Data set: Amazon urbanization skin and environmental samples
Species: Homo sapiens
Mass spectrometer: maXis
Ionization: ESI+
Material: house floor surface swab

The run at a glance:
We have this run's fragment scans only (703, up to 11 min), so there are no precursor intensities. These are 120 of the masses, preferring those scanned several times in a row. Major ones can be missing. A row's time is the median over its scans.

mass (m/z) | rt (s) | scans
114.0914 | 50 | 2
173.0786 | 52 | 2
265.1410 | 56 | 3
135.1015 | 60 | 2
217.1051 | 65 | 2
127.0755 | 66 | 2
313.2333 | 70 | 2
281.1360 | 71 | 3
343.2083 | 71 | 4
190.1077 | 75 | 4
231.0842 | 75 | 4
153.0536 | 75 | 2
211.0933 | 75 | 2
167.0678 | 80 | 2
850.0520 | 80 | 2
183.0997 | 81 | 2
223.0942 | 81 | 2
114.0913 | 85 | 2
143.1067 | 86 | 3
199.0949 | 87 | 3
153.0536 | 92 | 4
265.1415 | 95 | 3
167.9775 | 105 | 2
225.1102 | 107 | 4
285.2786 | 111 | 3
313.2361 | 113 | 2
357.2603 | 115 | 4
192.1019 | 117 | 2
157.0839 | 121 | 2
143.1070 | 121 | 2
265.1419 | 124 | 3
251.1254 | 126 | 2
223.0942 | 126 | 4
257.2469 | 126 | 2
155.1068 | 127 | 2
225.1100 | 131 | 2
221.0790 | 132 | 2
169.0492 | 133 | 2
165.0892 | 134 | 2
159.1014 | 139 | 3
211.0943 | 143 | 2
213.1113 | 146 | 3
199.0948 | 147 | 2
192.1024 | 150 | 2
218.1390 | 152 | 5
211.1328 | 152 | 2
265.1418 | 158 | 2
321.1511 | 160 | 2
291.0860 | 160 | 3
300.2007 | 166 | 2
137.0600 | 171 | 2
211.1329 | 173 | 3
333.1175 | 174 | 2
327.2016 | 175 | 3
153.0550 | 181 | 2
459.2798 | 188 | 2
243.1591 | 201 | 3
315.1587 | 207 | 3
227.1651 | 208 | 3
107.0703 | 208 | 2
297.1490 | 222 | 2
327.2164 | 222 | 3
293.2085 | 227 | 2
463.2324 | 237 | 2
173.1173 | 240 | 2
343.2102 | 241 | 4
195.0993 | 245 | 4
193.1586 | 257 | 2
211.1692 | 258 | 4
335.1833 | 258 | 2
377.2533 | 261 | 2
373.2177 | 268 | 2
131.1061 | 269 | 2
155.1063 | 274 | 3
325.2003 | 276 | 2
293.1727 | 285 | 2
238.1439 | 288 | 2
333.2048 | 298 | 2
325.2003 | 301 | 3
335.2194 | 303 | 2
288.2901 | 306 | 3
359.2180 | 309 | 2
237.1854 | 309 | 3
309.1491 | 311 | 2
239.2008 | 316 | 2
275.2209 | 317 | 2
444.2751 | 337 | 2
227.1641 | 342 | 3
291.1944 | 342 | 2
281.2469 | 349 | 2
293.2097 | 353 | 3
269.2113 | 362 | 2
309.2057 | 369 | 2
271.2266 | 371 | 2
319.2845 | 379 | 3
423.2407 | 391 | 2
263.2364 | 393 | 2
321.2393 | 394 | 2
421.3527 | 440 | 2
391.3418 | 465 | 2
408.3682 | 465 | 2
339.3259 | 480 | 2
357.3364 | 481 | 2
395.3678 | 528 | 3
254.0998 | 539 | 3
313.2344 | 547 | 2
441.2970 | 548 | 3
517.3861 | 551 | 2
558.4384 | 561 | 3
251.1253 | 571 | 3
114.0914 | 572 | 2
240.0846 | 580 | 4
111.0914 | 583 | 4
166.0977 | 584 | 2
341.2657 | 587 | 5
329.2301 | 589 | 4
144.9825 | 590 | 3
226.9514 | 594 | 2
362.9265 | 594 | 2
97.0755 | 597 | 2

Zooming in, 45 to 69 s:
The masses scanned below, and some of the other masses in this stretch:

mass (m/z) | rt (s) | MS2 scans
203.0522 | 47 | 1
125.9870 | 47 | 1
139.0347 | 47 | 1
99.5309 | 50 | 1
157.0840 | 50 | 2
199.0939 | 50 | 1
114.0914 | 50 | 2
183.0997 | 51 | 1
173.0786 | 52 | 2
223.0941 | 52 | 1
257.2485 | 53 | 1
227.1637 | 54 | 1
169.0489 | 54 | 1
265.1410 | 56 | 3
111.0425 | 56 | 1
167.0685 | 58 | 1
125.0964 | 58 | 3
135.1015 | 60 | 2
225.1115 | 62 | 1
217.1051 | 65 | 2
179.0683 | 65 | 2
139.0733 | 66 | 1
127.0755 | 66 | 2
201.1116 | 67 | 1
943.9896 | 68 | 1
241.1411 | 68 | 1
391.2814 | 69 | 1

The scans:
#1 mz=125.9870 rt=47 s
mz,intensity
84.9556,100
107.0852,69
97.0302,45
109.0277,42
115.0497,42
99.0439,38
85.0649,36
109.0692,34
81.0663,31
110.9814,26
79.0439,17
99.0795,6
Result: Unassigned.

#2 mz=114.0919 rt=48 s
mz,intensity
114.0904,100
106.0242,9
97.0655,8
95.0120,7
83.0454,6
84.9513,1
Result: Ion formula probably C6H12NO+.

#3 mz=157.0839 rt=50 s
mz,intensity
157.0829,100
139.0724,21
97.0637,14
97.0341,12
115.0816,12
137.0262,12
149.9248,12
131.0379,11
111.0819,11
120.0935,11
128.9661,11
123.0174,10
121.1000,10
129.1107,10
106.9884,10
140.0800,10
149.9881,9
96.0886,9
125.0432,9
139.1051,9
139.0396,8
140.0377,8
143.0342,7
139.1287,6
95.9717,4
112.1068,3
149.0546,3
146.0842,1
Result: Ion formula probably C6H14NaO3+. This ion alone may not settle the call.

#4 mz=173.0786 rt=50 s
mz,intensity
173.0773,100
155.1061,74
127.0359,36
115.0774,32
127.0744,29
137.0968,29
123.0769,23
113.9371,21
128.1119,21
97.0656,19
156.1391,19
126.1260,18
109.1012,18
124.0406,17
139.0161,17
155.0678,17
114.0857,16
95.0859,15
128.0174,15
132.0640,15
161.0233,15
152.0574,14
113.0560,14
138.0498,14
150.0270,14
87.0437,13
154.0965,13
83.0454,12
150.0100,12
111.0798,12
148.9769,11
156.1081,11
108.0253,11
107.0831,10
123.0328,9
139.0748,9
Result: Ion formula probably C6H14NaO4+. This spectrum alone may not be enough to confirm it. Some main peaks are unassigned, so the spectrum may be mixed.

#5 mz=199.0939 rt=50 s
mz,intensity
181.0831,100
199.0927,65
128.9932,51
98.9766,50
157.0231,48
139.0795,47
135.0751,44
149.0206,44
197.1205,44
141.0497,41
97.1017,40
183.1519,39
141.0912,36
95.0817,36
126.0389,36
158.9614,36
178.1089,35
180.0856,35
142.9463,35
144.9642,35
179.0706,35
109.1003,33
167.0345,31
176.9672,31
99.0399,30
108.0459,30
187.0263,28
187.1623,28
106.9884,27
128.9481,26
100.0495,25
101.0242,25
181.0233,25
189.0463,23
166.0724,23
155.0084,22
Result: Ion formula probably C8H16NaO4+. This spectrum alone may not be enough to confirm it. Some main peaks are unassigned, so the spectrum may be mixed.

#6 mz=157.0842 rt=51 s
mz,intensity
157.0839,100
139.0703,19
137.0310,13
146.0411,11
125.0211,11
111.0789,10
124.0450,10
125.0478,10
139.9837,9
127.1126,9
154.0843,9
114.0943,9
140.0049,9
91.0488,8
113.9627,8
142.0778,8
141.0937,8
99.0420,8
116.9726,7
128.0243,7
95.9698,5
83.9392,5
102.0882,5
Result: Ion formula probably C6H14NaO3+. This ion alone may not settle the call.

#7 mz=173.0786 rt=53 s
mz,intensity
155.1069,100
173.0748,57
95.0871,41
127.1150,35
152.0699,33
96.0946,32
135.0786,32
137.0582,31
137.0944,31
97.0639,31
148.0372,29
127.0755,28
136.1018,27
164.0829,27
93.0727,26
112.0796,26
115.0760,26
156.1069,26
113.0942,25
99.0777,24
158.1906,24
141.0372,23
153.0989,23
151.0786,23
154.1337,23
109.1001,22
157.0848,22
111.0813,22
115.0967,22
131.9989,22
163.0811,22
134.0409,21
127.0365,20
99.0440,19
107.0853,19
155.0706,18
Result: Mass differences fit 2 H2O to 137.0582, C2H6O to 127.0365, C2H2O3 to 99.0777.

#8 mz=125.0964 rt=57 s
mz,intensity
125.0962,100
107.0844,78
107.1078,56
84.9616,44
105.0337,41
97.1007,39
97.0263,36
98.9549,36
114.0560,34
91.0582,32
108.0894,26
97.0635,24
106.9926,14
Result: Ion formula C8H13O+; adduct and structure open.

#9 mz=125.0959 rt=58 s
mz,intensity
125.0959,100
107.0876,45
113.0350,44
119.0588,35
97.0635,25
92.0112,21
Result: C8H13O+; most likely C8H12O as [M+H]+. No structure assigned.

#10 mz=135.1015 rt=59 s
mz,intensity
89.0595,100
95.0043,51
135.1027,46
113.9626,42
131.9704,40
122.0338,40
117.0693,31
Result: C6H15O3+; most likely C6H14O3 as [M+H]+. No structure assigned.

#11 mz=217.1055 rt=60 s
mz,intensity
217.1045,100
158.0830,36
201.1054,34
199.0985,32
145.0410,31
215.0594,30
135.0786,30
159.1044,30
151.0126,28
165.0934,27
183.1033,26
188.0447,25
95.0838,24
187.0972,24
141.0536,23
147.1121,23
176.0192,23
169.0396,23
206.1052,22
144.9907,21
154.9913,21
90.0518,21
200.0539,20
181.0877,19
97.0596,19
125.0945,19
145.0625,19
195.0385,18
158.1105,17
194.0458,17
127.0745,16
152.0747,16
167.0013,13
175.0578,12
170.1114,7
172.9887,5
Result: Mass differences fit C3H6 to 175.0578. Small ions: 147.1121 C6H15N2O2+.

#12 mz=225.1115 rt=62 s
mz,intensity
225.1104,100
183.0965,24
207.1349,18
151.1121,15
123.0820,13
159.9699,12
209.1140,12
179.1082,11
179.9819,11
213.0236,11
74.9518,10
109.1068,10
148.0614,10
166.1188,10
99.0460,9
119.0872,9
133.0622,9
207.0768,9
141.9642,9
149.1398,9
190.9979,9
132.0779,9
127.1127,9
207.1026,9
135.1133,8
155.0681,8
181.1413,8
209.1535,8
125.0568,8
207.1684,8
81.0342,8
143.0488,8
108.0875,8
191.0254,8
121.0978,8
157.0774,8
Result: Ion formula probably C12H17O4+.

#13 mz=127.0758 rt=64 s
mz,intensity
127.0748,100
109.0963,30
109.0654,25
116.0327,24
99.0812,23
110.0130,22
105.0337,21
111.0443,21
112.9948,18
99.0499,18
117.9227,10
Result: C7H11O2+; most likely C7H10O2 as [M+H]+. No structure assigned.

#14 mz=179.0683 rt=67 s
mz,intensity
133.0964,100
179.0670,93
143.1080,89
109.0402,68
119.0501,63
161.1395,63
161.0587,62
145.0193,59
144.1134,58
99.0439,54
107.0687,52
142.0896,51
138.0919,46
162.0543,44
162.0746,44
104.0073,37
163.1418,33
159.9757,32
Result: Ion formula probably C8H12NaO3+. This spectrum alone may not be enough to confirm it. Some main peaks are unassigned, so the spectrum may be mixed.

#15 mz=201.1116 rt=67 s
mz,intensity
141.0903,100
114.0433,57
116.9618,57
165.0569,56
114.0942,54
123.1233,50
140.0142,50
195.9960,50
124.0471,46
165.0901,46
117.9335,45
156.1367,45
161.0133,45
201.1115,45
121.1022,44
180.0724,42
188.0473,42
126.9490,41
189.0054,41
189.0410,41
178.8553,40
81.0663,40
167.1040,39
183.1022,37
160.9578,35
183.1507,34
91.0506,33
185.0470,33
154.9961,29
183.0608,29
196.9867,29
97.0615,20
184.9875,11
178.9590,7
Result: Ion formula probably C10H17O4+. Some main peaks are unassigned, so the spectrum may be mixed.

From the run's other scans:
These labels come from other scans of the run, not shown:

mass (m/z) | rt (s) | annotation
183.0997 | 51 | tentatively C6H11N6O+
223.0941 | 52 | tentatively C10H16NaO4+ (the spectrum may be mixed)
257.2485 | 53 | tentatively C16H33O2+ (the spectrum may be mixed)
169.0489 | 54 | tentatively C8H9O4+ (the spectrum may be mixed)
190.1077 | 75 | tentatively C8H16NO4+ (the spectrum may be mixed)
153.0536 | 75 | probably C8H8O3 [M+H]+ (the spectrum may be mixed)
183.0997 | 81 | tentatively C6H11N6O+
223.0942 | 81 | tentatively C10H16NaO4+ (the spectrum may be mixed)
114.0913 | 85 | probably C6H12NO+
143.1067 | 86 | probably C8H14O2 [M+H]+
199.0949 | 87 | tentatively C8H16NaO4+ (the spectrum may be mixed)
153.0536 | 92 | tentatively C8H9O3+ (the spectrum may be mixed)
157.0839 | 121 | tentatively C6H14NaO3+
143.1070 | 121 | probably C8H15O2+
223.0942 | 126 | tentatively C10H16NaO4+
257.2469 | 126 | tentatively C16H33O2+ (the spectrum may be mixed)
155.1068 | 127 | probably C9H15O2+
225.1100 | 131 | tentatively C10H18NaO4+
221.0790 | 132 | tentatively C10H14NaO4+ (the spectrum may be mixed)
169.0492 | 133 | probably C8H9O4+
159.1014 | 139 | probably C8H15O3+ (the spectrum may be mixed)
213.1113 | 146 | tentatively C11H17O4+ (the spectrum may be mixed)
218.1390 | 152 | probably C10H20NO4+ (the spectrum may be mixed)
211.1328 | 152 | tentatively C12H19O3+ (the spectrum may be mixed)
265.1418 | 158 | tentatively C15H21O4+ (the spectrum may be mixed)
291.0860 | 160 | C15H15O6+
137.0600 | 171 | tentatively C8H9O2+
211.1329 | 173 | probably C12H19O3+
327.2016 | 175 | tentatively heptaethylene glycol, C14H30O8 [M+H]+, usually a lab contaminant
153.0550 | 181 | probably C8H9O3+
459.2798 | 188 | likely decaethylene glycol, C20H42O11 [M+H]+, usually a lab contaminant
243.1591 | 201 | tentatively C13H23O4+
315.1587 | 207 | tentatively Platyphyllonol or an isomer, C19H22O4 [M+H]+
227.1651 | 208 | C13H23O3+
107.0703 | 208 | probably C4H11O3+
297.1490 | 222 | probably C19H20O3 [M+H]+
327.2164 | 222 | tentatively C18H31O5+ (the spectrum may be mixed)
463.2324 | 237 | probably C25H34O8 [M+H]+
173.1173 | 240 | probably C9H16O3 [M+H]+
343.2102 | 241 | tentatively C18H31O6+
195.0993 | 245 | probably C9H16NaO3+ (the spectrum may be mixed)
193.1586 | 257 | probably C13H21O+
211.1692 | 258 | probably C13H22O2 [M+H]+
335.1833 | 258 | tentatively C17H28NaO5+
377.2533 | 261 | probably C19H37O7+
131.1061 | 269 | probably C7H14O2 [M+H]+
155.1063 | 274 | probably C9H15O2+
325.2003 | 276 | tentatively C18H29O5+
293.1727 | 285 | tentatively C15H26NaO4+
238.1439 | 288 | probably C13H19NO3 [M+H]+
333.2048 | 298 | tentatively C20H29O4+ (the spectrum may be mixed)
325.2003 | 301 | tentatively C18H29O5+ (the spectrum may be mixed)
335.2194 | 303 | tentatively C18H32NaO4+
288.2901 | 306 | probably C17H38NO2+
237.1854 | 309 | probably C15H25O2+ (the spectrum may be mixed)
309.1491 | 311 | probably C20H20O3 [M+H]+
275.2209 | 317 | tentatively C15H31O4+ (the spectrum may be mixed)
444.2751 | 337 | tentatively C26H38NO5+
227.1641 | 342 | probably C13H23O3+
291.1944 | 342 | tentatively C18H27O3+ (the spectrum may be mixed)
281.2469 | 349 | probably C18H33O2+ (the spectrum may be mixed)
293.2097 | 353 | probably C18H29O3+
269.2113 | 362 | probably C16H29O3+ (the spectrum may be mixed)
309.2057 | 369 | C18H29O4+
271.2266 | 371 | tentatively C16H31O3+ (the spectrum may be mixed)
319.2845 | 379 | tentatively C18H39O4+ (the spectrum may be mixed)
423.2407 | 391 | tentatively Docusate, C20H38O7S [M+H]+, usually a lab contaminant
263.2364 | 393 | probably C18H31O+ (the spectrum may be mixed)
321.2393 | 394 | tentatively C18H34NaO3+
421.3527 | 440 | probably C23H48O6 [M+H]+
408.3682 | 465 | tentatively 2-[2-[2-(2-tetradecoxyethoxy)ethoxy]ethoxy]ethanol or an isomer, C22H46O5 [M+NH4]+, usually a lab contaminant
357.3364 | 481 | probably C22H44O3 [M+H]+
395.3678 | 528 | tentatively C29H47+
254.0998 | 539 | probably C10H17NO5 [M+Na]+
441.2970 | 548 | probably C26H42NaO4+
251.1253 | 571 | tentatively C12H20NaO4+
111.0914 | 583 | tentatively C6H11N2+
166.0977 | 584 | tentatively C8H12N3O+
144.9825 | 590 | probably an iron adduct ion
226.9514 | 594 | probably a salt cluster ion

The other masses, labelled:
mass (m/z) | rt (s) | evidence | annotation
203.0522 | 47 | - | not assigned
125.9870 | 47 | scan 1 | not assigned
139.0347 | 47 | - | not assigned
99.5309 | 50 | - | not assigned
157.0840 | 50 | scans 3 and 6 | tentatively C6H14NaO3+
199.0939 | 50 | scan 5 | tentatively C8H16NaO4+ (the spectrum may be mixed)
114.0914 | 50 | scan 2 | tentatively C6H12NO+
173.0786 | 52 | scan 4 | tentatively C6H14NaO4+ (the spectrum may be mixed)
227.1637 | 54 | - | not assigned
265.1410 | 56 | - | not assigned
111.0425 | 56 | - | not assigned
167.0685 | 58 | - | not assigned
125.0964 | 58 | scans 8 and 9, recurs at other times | probably C8H12O [M+H]+ (perhaps background, or a peak's tail)
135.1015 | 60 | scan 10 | probably C6H14O3 [M+H]+
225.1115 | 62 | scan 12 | tentatively C12H17O4+
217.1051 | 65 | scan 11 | not assigned
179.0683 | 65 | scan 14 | tentatively C8H12NaO3+ (the spectrum may be mixed)
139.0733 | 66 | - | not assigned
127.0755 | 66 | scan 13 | probably C7H10O2 [M+H]+
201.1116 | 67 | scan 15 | tentatively C10H17O4+ (the spectrum may be mixed)
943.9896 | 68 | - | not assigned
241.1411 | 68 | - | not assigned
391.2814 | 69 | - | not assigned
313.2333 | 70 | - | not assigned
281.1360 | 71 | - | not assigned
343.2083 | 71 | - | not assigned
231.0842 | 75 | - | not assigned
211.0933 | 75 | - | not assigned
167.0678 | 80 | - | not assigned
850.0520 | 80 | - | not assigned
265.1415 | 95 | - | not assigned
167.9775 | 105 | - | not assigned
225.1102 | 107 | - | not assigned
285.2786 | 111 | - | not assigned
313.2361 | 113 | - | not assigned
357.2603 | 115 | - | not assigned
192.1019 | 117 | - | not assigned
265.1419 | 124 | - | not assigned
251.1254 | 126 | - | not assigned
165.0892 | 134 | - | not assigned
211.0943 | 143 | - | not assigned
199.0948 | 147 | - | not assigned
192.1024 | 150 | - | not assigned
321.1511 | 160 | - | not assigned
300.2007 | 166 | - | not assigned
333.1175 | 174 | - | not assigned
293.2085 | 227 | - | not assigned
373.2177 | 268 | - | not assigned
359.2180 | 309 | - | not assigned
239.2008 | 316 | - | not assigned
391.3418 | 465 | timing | probably [M+H]+ of the molecule that gives 408.3682 (C22H46O5), usually a lab contaminant
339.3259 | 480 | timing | probably [M+H-H2O]+ of the molecule that gives 357.3364 (C22H44O3)
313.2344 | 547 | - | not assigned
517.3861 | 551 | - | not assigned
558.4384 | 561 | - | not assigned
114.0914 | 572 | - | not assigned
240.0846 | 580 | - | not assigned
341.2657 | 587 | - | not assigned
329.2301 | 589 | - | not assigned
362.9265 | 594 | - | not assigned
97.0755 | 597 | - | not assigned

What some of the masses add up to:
- At 465 s, 2 masses probably come from one molecule, tentatively 2-[2-[2-(2-tetradecoxyethoxy)ethoxy]ethoxy]ethanol or an isomer (C22H46O5), usually a lab contaminant: 408.3682 [M+NH4]+ and 391.3418 [M+H]+.
- At 481 s, 2 masses probably come from one molecule, C22H44O3: 357.3364 [M+H]+ and 339.3259 [M+H-H2O]+.